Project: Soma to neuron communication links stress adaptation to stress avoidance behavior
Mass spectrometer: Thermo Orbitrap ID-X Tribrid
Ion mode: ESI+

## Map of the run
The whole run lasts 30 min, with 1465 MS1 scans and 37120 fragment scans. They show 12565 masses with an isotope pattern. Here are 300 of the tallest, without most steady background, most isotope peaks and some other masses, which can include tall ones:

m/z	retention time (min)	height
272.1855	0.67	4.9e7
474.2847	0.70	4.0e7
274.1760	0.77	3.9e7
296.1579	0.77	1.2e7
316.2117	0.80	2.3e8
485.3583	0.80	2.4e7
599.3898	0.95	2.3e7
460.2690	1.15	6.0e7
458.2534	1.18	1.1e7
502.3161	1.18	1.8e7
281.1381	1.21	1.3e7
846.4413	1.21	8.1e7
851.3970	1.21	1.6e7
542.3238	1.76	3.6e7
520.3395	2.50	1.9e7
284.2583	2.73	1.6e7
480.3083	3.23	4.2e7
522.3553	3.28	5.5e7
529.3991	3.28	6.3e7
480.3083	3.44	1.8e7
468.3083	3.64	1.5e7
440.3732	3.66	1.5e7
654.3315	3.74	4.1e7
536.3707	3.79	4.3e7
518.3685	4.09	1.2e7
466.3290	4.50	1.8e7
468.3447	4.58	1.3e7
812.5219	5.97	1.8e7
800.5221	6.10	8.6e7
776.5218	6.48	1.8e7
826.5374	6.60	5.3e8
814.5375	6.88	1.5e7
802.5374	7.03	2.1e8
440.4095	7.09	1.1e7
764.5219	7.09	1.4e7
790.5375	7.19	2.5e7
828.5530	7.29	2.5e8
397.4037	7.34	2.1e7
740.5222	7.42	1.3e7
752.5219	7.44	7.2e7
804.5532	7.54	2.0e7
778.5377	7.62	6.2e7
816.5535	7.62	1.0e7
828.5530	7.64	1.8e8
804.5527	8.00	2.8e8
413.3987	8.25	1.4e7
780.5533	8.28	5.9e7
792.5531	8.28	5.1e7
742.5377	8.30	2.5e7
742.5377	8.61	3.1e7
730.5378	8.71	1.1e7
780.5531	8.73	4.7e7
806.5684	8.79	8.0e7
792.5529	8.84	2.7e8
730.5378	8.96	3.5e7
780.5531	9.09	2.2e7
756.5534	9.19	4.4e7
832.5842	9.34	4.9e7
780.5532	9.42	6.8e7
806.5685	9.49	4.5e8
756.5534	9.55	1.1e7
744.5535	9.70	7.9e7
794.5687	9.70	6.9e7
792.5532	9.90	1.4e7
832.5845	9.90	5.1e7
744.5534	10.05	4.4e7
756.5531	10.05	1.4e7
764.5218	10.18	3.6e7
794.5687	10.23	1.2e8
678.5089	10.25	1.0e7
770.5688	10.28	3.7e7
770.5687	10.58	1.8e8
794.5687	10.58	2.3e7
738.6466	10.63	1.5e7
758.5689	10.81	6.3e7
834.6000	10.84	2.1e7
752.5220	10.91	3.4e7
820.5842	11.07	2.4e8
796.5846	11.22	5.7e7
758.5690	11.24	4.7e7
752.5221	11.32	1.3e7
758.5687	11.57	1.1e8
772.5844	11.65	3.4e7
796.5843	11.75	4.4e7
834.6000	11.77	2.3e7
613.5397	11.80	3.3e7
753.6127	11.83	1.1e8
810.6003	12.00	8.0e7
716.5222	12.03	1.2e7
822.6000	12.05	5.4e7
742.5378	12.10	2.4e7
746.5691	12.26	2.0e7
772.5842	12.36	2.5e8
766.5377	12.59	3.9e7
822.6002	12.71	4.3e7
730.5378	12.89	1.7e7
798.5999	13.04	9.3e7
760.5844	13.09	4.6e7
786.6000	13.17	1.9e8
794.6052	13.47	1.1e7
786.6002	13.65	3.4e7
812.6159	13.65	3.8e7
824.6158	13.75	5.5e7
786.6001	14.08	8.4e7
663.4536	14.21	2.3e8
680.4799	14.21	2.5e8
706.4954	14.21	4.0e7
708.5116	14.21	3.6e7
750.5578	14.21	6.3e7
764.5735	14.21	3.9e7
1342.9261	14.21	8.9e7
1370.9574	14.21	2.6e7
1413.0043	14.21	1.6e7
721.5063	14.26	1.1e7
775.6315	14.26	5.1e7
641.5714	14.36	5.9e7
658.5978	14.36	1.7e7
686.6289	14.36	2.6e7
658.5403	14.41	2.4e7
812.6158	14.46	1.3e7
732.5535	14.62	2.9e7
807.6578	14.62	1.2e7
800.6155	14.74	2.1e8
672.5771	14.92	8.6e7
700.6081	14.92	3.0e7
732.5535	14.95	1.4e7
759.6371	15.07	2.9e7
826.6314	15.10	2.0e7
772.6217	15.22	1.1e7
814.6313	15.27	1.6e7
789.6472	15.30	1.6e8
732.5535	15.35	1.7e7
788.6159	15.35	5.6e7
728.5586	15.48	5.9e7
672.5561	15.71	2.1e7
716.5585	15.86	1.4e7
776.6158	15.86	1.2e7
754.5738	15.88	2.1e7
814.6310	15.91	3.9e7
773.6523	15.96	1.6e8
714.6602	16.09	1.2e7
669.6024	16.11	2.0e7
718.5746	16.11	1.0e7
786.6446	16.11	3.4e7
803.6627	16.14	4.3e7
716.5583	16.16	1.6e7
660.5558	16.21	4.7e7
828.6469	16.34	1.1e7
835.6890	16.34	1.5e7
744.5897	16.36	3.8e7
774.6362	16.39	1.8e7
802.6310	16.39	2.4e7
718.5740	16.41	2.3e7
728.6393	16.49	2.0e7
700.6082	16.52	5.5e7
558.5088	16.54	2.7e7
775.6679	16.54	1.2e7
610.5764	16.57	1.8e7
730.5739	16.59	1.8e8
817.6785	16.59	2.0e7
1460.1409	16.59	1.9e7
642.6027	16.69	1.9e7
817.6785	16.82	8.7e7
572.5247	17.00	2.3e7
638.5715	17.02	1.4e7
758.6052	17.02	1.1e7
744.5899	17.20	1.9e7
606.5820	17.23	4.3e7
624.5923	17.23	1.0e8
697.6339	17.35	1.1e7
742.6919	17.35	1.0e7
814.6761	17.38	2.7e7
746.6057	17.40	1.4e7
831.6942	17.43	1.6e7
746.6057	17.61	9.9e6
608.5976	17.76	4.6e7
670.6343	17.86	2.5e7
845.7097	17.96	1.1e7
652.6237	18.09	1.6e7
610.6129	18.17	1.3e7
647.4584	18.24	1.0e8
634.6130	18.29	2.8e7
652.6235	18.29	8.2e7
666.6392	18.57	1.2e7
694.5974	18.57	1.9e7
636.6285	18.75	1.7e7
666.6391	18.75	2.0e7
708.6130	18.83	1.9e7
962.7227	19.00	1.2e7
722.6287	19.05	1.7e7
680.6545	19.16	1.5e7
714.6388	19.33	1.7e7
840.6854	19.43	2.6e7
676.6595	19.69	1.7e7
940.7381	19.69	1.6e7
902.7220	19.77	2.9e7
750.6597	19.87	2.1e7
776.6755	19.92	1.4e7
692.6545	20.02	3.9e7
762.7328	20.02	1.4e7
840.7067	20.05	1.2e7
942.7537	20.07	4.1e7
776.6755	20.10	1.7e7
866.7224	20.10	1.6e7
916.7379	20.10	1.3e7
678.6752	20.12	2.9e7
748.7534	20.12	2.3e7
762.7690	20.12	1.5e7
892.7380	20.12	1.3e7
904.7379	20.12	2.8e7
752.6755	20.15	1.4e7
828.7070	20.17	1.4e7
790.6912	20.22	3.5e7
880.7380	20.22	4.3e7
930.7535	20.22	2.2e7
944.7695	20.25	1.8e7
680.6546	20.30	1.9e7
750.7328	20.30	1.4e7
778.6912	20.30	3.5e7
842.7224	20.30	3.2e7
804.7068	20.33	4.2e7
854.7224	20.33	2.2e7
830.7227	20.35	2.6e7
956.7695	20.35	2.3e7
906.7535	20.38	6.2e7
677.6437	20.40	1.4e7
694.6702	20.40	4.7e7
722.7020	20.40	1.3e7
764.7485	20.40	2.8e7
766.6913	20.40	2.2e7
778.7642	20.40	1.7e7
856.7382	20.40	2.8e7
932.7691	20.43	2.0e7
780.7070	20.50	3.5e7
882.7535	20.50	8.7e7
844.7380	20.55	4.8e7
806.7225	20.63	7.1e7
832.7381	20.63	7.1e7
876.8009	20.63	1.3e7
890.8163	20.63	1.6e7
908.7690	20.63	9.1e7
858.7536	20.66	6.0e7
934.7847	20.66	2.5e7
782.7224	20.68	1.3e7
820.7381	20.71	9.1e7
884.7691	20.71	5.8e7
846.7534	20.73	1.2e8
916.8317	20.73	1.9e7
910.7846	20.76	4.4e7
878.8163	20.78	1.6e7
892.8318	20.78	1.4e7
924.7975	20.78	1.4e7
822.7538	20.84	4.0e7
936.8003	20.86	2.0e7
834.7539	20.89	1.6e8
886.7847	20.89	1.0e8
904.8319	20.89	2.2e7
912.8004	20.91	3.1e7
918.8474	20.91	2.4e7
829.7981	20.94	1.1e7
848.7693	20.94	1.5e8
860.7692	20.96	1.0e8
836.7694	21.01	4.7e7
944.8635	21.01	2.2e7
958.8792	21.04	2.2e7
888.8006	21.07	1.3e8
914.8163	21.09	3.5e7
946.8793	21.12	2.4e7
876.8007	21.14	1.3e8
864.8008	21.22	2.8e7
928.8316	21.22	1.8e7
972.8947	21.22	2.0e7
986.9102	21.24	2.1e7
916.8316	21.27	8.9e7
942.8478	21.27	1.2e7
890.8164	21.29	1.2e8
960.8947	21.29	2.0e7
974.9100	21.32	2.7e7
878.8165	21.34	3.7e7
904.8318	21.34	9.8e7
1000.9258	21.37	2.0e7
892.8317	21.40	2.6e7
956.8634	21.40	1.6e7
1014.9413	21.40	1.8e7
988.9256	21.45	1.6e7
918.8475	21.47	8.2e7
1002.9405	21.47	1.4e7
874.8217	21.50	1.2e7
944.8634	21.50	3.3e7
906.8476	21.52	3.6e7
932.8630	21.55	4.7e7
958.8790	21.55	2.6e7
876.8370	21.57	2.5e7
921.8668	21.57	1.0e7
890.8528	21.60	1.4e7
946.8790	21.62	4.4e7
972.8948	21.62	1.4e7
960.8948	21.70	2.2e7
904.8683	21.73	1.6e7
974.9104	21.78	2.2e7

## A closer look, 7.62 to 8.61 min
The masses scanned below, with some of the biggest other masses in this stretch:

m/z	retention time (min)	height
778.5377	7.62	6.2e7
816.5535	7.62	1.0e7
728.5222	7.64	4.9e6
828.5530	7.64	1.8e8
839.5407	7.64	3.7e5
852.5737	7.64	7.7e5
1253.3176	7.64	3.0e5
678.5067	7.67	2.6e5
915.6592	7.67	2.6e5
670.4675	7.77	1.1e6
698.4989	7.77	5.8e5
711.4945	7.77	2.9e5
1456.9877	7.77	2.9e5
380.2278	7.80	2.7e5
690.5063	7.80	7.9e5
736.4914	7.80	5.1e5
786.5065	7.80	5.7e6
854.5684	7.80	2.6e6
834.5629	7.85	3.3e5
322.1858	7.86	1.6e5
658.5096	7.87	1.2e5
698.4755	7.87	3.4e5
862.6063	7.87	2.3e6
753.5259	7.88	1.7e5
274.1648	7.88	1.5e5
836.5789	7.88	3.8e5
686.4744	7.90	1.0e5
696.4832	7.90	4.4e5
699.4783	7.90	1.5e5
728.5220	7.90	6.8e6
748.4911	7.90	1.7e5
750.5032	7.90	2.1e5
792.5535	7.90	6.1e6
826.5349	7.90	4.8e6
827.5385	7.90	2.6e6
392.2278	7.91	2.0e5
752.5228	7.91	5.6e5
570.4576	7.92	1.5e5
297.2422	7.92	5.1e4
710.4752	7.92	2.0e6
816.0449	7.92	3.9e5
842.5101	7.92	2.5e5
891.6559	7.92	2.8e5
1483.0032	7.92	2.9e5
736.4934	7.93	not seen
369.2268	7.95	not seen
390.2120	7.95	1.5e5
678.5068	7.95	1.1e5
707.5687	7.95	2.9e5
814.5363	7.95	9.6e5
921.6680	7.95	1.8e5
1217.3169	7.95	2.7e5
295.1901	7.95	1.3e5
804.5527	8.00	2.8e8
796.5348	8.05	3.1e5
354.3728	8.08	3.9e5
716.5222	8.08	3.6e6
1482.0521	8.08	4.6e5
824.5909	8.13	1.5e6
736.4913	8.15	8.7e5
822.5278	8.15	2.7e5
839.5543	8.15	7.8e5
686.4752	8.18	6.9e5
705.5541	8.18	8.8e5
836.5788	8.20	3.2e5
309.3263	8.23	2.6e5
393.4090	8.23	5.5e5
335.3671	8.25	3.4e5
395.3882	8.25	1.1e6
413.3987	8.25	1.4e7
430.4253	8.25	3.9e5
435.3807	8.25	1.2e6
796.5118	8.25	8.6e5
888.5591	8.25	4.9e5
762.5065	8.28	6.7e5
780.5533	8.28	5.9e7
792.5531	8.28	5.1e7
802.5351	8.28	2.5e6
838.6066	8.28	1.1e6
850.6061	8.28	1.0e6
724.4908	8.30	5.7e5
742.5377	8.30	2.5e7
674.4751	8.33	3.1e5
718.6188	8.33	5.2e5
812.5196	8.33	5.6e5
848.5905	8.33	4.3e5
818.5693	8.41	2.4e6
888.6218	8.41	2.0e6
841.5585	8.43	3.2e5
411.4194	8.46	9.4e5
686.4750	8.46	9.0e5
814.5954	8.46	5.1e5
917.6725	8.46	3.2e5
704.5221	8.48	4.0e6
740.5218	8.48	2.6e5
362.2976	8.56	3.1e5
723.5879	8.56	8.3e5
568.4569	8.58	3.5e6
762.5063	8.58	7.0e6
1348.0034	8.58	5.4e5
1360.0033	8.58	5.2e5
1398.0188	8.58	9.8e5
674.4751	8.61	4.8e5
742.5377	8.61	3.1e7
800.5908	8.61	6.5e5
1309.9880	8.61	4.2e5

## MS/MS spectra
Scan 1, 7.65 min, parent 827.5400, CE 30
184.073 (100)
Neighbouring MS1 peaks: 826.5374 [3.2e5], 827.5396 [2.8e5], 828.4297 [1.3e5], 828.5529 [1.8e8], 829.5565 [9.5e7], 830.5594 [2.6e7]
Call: Composition C46H78NNaO8P+; not identified further. Class: Glycerophospholipids. The selected precursor is its M+1 isotope peak.

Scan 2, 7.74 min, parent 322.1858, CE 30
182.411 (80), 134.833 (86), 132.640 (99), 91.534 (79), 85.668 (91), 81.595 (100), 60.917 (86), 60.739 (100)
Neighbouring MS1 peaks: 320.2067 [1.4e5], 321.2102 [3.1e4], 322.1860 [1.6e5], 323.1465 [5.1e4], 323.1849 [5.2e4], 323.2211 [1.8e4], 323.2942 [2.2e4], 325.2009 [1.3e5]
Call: Tentative composition C14H28NO7+. A better scan would help confirm this. Much of the strong signal is not assigned to this ion.

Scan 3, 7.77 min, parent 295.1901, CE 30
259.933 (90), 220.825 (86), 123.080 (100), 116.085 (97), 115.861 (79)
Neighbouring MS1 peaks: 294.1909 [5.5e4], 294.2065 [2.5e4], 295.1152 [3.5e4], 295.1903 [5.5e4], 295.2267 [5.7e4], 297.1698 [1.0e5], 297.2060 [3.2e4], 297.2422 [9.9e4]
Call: Tentative composition C17H27O4+. Much of the strong signal is not assigned to this ion. The spectrum may be mixed.

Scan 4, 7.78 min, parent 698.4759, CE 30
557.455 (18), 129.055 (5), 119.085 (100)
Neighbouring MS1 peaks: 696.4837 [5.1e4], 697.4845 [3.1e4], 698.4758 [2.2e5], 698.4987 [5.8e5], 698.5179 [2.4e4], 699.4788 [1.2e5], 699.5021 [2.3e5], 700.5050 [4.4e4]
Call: Composition C38H69NO8P+; not identified further. Class: Glycerophospholipids. A better scan would help confirm this. The spectrum may be mixed.
Fragment ions: m/z 119.085 C9H11+; m/z 129.055 C6H9O3+; m/z 557.455 C36H61O4+

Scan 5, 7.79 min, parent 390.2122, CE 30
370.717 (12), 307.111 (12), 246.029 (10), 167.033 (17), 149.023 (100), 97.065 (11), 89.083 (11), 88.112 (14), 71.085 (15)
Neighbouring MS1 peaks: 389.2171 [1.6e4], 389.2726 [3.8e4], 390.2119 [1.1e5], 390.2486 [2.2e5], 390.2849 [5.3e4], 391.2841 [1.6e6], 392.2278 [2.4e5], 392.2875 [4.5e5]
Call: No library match. Formula: undetermined. Low-mass fragments fit 97.065 C6H9O+, 88.112 C5H14N+, 71.085 C5H11+. The spectrum may be mixed.

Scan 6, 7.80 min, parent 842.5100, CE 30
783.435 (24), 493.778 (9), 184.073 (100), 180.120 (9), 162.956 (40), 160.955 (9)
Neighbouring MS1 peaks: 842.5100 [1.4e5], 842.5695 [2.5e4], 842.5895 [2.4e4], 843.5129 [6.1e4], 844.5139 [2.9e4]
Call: A weak lead: PC 38:7, C46H78NO8P, [M+K]+. This ion alone may not settle the call.
Fragment ions: m/z 162.956 C2H5KO4P+; m/z 783.435 C43H69KO8P+ (loss of C3H9N)

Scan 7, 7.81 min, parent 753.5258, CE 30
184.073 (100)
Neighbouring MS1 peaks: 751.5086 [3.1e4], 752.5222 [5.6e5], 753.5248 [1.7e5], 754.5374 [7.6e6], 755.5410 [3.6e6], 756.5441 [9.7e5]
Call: C42H75NO8P+; most likely C42H74NO8P as [M+H]+. No structure assigned. Class: Glycerophospholipids. The selected precursor is its M+1 isotope peak.

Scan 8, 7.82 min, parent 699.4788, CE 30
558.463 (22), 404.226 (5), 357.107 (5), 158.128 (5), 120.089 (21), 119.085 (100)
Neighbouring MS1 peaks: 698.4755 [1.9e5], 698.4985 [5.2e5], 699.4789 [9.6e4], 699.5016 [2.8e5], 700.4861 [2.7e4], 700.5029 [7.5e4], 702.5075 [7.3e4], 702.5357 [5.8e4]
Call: Tentative composition C38H69NO8P+. The spectrum may be mixed.

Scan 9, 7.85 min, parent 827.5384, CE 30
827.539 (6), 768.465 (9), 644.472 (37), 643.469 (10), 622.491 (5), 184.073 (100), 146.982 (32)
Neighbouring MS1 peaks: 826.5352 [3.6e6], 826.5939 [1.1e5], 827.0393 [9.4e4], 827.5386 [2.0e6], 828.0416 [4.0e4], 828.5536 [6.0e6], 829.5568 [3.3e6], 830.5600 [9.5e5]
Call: Composition C46H78NNaO8P+; not identified further. Class: Glycerophospholipids. The selected precursor is its M+1 isotope peak.

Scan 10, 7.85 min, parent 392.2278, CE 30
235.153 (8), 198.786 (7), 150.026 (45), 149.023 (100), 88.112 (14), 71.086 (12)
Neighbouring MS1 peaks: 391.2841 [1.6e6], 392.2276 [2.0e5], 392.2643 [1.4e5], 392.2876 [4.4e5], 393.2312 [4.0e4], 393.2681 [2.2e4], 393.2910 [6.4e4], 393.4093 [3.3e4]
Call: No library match. Formula: undetermined. Low-mass fragments fit 88.112 C5H14N+, 71.086 C5H11+. The spectrum may be mixed.

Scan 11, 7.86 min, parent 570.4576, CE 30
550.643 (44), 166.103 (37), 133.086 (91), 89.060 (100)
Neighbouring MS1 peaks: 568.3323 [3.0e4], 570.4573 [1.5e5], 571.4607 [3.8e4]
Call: Tentative composition C29H64NO9+.
Fragment ions: m/z 89.060 C4H9O2+; m/z 133.086 C6H13O3+

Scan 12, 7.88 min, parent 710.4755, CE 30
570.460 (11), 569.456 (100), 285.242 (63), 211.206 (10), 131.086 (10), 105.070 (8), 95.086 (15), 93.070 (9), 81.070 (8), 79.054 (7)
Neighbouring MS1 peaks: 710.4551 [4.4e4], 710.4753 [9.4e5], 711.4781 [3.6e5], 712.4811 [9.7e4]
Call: Lipid: PE 34:5 (C39H68NO8P, [M+H]+). Sum composition; the individual chains are not resolved.
Fragment ions: m/z 79.054 C6H7+; m/z 81.070 C6H9+; m/z 93.070 C7H9+; m/z 95.086 C7H11+; m/z 105.070 C8H9+; m/z 131.086 C10H11+; m/z 211.206 C14H27O+; m/z 285.242 C17H33O3+; m/z 569.456 C37H61O4+

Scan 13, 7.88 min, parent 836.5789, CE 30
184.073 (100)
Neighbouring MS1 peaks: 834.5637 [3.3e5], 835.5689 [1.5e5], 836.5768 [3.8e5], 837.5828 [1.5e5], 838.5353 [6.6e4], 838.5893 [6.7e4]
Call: Tentative composition C47H83NO9P+.
Fragment ions: m/z 184.073 C5H15NO4P+

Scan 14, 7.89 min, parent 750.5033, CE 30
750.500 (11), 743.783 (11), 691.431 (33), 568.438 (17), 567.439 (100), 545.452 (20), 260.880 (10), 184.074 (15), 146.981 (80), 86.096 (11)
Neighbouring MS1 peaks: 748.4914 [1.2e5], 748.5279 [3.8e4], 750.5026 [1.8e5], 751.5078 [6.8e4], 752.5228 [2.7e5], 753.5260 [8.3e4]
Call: C40H74NNaO8P+; most likely C40H74NO8P as [M+Na]+. No structure assigned. Class: Glycerophospholipids.
Fragment ions: m/z 86.096 C5H12N+; m/z 146.981 C2H5NaO4P+; m/z 545.452 C33H62NaO4+; m/z 691.431 C37H65NaO8P+ (loss of C3H9N); m/z 750.500 C40H74NNaO8P+ precursor

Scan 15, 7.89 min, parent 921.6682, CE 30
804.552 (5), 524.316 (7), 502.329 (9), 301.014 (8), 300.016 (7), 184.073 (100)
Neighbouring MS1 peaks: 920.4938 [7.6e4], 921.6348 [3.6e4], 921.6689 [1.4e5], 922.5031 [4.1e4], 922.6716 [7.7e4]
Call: Likely the lipid PC 44:7;O (C52H90NO9P, [M+NH4]+).
Fragment ions: m/z 184.073 C5H15NO4P+; m/z 804.552 C46H79NO8P+

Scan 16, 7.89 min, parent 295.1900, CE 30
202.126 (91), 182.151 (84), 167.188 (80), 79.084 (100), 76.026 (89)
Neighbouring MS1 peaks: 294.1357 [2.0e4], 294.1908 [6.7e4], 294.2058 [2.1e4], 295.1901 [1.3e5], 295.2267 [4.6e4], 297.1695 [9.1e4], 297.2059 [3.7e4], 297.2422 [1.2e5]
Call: Composition C17H27O4+; not identified further. A better scan would help confirm this. Much of the strong signal is not assigned to this ion.

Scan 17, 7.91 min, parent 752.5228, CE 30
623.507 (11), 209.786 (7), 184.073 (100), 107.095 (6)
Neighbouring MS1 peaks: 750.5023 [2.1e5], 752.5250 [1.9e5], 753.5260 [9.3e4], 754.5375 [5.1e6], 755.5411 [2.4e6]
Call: Likely the lipid PC 34:5 (C42H74NO8P, [M+H]+).
Fragment ions: m/z 184.073 C5H15NO4P+

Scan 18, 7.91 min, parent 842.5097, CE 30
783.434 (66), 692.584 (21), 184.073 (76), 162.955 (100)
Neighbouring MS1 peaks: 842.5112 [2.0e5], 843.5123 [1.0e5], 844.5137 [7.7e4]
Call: Likely the lipid PC 38:7 (C46H78NO8P, [M+K]+). This ion alone may not settle the call.
Fragment ions: m/z 162.955 C2H5KO4P+; m/z 783.434 C43H69KO8P+ (loss of C3H9N)

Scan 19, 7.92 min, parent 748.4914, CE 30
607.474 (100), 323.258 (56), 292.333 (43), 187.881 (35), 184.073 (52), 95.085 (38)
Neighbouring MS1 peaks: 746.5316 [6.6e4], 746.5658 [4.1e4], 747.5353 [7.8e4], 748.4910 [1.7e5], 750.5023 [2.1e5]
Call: Composition C42H71NO8P+; not identified further.

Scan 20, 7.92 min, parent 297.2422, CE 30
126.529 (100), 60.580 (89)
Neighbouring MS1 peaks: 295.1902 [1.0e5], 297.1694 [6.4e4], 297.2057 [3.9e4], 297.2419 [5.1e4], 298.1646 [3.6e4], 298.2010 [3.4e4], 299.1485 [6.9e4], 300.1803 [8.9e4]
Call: Tentative composition C18H33O3+. A better scan would help confirm this. Much of the strong signal is not assigned to this ion. The spectrum may be mixed.

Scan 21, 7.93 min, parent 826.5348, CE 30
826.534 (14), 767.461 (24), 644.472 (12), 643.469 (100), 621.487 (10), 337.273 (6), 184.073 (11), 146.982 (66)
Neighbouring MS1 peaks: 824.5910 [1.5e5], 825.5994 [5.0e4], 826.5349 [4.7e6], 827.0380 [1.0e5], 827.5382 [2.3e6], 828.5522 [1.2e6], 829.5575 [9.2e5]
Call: Elutes with scan 18, and together they fit one molecule, C46H78NO8P, as [M+K]+ there and [M+Na]+ here. That would make the ion C46H78NNaO8P+.
Fragment ions: m/z 146.982 C2H5NaO4P+; m/z 337.273 C21H37O3+; m/z 621.487 C41H65O4+; m/z 767.461 C43H69NaO8P+ (loss of C3H9N); m/z 826.534 C46H78NNaO8P+ precursor

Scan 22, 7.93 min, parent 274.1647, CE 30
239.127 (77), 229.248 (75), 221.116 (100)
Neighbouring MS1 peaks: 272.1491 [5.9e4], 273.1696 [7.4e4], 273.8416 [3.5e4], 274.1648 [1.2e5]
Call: Tentative composition C13H24NO5+.
Fragment ions: m/z 221.116 C13H17O3+ (loss of 2 H2O + NH3); m/z 239.127 C13H19O4+ (loss of H2O + NH3)

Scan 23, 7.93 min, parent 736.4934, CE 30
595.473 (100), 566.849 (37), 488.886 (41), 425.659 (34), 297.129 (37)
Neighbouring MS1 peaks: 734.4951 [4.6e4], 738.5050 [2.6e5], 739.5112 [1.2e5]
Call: PE 36:6, C41H70NO8P, [M+H]+; phosphatidylethanolamine by its class-specific fragments. Sum composition; the individual chains are not resolved.
Fragment ions: m/z 595.473 C35H66NO4P+•

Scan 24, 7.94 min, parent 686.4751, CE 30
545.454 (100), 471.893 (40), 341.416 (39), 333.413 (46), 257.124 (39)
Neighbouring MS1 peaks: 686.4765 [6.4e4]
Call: Level 3: PE 32:3 | C37H68NO8P | [M+H]+.
Fragment ions: m/z 257.124 C12H19NO5+•; m/z 545.454 C35H61O4+

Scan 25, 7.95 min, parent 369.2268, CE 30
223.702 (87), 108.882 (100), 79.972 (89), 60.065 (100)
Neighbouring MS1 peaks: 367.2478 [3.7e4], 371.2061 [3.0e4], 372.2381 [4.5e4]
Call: Tentative composition C20H33O6+. This ion alone may not settle the call. Much of the strong signal is not assigned to this ion.

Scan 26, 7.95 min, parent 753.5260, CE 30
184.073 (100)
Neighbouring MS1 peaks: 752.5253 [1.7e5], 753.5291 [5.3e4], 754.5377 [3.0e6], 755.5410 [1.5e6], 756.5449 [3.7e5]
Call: Likely the lipid PC 34:5 (C42H74NO8P, [M+H]+). The selected precursor is its M+1 isotope peak.

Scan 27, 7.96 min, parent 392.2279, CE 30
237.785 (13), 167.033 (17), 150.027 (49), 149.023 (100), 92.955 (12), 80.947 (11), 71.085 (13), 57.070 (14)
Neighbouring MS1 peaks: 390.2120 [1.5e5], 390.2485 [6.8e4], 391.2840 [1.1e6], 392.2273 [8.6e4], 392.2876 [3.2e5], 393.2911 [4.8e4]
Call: Tentative composition C18H34NO8+. The call may need more than this one scan. The spectrum may be mixed.
Fragment ions: m/z 57.070 C4H9+; m/z 71.085 C5H11+; m/z 149.023 C8H5O3+; m/z 167.033 C8H7O4+

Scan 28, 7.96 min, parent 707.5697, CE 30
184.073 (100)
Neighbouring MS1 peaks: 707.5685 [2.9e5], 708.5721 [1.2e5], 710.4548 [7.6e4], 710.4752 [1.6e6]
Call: Tentative composition C38H80N2O7P+.
Fragment ions: m/z 184.073 C5H15NO4P+

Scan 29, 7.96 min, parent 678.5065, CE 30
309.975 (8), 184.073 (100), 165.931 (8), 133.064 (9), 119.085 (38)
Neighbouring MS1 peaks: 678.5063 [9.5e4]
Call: [M+H]+ of PC 28:0, C36H72NO8P (rule-based lipid annotation).
Fragment ions: m/z 119.085 C9H11+; m/z 133.064 C9H9O+; m/z 184.073 C5H15NO4P+

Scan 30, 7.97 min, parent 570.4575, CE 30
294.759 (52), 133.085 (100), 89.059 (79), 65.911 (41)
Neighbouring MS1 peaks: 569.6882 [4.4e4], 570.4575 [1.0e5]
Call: Tentative composition C29H64NO9+.
Fragment ions: m/z 89.059 C4H9O2+; m/z 133.085 C6H13O3+

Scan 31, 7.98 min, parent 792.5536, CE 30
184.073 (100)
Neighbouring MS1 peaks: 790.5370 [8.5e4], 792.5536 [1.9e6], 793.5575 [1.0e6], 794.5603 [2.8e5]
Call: Tentative composition C45H79NO8P+.
Fragment ions: m/z 184.073 C5H15NO4P+

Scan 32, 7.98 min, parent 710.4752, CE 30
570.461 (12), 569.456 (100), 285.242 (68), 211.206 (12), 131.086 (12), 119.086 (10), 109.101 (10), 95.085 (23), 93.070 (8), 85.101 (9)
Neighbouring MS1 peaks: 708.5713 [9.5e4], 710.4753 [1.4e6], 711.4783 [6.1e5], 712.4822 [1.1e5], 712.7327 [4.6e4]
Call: phosphatidylethanolamine; PE 34:5; C39H68NO8P; [M+H]+. Sum composition; the individual chains are not resolved.
Fragment ions: m/z 85.101 C6H13+; m/z 93.070 C7H9+; m/z 95.085 C7H11+; m/z 109.101 C8H13+; m/z 119.086 C9H11+; m/z 131.086 C10H11+; m/z 211.206 C14H27O+; m/z 285.242 C17H33O3+; m/z 569.456 C37H61O4+

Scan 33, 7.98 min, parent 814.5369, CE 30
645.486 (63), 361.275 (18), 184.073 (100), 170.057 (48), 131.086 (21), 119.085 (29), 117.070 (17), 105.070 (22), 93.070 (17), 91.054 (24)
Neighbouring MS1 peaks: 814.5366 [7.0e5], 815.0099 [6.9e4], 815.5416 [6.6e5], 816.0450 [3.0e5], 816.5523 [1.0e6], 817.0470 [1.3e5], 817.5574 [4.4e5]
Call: C47H77NO8P+; most likely C47H76NO8P as [M+H]+. No structure assigned. Class: Glycerophospholipids.
Fragment ions: m/z 91.054 C7H7+; m/z 93.070 C7H9+; m/z 105.070 C8H9+; m/z 117.070 C9H9+; m/z 119.085 C9H11+; m/z 131.086 C10H11+; m/z 170.057 C4H13NO4P+; m/z 184.073 C5H15NO4P+; m/z 361.275 C26H35N+•; m/z 645.486 C43H65O4+

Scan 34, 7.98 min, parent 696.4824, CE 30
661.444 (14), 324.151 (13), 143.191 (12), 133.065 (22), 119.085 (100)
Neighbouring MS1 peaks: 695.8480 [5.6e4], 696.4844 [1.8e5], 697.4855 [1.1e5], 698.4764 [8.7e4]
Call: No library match. Candidate ion formulas, none certain: C42H66NO7+ 0.37; C35H71NO10P+ 0.19. Neutral losses: H2O + NH3 to 661.444. Low-mass fragments fit 119.085 C9H11+.

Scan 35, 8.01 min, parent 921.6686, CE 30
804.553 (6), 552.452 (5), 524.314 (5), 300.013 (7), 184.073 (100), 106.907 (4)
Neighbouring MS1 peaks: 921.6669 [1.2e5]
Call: A weak lead: PC 44:7;O, C52H90NO9P, [M+NH4]+.
Fragment ions: m/z 184.073 C5H15NO4P+; m/z 524.314 C28H47NO6P+; m/z 552.452 C33H63NO3P+; m/z 804.553 C46H79NO8P+

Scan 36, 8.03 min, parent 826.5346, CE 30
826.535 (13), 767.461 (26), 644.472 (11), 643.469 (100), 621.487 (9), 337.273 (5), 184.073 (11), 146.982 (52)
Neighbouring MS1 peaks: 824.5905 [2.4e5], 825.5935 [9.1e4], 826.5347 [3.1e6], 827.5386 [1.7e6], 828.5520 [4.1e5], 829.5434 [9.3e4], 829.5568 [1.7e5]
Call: Comes out with scan 18, and together they fit one molecule, C46H78NO8P, as [M+K]+ there and [M+Na]+ here. The ion is then C46H78NNaO8P+.
Fragment ions: m/z 146.982 C2H5NaO4P+; m/z 337.273 C21H37O3+; m/z 621.487 C41H65O4+; m/z 767.461 C43H69NaO8P+ (loss of C3H9N); m/z 826.535 C46H78NNaO8P+ precursor

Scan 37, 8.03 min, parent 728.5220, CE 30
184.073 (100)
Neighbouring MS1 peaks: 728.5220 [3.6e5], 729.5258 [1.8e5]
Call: Appears at about the same time as scan 14, and the two masses fit one molecule, C40H74NO8P, as [M+Na]+ there and [M+H]+ here. Level 3: PC 32:3 | C40H74NO8P | [M+H]+. Only the total of carbons and double bonds is known.
Fragment ions: m/z 184.073 C5H15NO4P+

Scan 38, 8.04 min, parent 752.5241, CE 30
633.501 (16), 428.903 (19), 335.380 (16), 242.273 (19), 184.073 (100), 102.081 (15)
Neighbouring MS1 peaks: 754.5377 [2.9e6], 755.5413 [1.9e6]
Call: PC 34:5, C42H74NO8P, [M+H]+; phosphatidylcholine by its class-specific fragments. Only the total of carbons and double bonds is known.
Fragment ions: m/z 184.073 C5H15NO4P+

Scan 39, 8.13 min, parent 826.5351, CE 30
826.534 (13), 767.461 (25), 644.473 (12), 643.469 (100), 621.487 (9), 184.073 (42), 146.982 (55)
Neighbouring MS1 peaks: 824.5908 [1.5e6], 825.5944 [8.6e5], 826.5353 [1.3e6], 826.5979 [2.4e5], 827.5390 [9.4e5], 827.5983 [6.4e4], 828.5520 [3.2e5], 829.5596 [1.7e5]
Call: This mass peaks at the same time as that of scan 18, and the two masses fit one molecule, C46H78NO8P, as [M+K]+ there and [M+Na]+ here. The ion is then C46H78NNaO8P+.
Fragment ions: m/z 146.982 C2H5NaO4P+; m/z 621.487 C41H65O4+; m/z 767.461 C43H69NaO8P+ (loss of C3H9N); m/z 826.534 C46H78NNaO8P+ precursor

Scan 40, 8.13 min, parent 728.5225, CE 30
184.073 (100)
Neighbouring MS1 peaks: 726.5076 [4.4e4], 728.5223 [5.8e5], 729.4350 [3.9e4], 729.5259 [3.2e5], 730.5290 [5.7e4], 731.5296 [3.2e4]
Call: This mass peaks at the same time as that of scan 14, and the two masses fit one molecule, C40H74NO8P, as [M+Na]+ there and [M+H]+ here. [M+H]+ of PC 32:3, C40H74NO8P.
Fragment ions: m/z 184.073 C5H15NO4P+

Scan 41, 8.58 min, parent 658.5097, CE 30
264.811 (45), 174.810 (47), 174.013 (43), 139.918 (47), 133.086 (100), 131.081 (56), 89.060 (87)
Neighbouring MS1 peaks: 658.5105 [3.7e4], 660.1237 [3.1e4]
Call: C33H72NO11+; most likely C33H68O11 as [M+NH4]+. No structure assigned. Much of the strong signal is not assigned to this ion.

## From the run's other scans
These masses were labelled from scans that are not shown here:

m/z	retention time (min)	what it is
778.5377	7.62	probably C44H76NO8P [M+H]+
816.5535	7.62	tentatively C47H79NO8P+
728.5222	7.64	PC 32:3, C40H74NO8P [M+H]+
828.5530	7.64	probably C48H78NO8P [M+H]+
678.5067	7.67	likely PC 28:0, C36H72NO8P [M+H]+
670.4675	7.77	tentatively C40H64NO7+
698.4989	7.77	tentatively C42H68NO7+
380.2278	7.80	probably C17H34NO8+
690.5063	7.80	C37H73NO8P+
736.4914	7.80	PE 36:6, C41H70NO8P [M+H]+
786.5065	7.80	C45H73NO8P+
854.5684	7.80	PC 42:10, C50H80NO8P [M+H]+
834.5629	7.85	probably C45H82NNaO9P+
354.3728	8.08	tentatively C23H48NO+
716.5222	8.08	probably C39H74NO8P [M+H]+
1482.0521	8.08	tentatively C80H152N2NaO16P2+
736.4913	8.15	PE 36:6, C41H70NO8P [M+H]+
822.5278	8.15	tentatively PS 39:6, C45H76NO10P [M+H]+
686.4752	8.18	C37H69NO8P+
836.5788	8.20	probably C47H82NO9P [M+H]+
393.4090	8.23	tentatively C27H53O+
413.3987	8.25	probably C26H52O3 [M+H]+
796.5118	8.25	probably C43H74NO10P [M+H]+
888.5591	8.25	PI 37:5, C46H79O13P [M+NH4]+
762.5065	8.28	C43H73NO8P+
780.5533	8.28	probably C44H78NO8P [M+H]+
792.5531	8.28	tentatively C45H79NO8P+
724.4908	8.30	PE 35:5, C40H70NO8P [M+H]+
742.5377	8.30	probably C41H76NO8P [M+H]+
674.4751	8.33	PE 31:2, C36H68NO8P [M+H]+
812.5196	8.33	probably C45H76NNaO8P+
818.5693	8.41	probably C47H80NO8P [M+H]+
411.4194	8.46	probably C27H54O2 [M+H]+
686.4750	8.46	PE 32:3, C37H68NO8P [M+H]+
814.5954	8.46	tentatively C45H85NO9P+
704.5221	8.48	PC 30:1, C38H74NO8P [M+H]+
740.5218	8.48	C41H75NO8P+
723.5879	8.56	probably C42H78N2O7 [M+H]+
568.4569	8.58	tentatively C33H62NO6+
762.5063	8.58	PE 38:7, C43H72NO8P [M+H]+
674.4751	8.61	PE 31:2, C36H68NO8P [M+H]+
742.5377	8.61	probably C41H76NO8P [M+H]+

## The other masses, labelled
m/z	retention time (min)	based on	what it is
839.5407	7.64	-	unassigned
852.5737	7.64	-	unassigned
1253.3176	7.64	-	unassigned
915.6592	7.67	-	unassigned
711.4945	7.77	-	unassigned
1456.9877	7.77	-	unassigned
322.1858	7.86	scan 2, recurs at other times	tentatively C14H28NO7+ (the spectrum may be mixed) (perhaps background, or a peak's tail)
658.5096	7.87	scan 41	probably C33H68O11 [M+NH4]+ (the spectrum may be mixed)
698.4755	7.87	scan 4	probably C38H69NO8P+ (the spectrum may be mixed)
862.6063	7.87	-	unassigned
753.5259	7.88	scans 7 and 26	perhaps an isotope peak of C42H75NO8P+
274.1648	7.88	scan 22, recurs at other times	tentatively C13H24NO5+ (perhaps background, or a peak's tail)
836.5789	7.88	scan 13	tentatively C47H83NO9P+
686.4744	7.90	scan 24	PE 32:3, C37H68NO8P [M+H]+
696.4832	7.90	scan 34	unassigned
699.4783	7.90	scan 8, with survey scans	probably an isotope peak of 696.4832
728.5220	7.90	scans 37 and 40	PC 32:3, C40H74NO8P [M+H]+
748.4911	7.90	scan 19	probably C42H71NO8P+
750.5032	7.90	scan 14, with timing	probably [M+Na]+ of the molecule that gives 728.5220 (PC 32:3)
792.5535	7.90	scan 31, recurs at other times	tentatively C45H79NO8P+ (perhaps background, or a peak's tail)
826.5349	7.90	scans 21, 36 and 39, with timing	probably [M+Na]+ of the molecule that gives 842.5101 (likely PC 38:7)
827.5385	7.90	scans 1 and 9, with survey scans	probably an isotope peak of 826.5349
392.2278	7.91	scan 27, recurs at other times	tentatively C18H34NO8+ (the spectrum may be mixed) (perhaps background, or a peak's tail)
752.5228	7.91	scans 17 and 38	likely PC 34:5, C42H74NO8P [M+H]+
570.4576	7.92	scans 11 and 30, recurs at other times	tentatively C29H64NO9+ (perhaps background, or a peak's tail)
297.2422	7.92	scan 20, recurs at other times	tentatively C18H33O3+ (the spectrum may be mixed) (perhaps background, or a peak's tail)
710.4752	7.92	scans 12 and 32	PE 34:5, C39H68NO8P [M+H]+
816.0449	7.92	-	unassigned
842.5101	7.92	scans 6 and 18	likely PC 38:7, C46H78NO8P [M+K]+
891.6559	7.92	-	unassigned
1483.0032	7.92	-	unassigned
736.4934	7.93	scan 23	PE 36:6, C41H70NO8P [M+H]+ (not in the survey scan, so doubtful)
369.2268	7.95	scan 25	tentatively C20H33O6+ (the spectrum may be mixed) (not in the survey scan, so doubtful)
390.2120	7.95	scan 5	unassigned
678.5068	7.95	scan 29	PC 28:0, C36H72NO8P [M+H]+
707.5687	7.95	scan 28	tentatively C38H80N2O7P+
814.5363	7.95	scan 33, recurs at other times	probably C47H76NO8P [M+H]+ (perhaps background, or a peak's tail)
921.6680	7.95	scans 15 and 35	likely PC 44:7;O, C52H90NO9P [M+NH4]+
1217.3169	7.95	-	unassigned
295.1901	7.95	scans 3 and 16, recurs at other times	tentatively C17H27O4+ (the spectrum may be mixed) (perhaps background, or a peak's tail)
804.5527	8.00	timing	probably [M+H]+ of the molecule that gives 842.5101 (likely PC 38:7)
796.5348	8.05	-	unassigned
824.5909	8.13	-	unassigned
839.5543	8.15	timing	probably [M+NH4]+ of the molecule that gives 822.5278 (tentatively PS 39:6)
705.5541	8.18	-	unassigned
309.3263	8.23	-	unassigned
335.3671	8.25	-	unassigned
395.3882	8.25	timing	probably [M+H-H2O]+ of the molecule that gives 413.3987 (C26H52O3)
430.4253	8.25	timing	probably [M+NH4]+ of the molecule that gives 413.3987 (C26H52O3)
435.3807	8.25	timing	probably [M+Na]+ of the molecule that gives 413.3987 (C26H52O3)
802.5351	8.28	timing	probably [M+Na]+ of the molecule that gives 780.5533 (C44H78NO8P)
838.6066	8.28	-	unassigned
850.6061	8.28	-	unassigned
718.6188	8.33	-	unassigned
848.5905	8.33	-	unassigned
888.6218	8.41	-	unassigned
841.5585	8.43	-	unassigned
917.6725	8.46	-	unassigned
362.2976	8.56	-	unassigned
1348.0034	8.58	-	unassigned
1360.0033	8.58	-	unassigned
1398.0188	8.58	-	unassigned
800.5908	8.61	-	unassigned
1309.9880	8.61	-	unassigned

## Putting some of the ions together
- At 7.90 min, 2 masses probably come from one molecule, PC 32:3 (C40H74NO8P): 728.5220 [M+H]+ and 750.5032 [M+Na]+.
- At 7.92 min, 3 masses probably come from one molecule, likely PC 38:7 (C46H78NO8P): 842.5101 [M+K]+, 804.5527 [M+H]+ and 826.5349 [M+Na]+.
- At 8.15 min, 2 masses probably come from one molecule, tentatively PS 39:6 (C45H76NO10P): 822.5278 [M+H]+ and 839.5543 [M+NH4]+.
- At 8.25 min, 4 masses probably come from one molecule, C26H52O3: 413.3987 [M+H]+, 435.3807 [M+Na]+, 430.4253 [M+NH4]+ and 395.3882 [M+H-H2O]+.
- At 8.28 min, 2 masses probably come from one molecule, C44H78NO8P: 780.5533 [M+H]+ and 802.5351 [M+Na]+.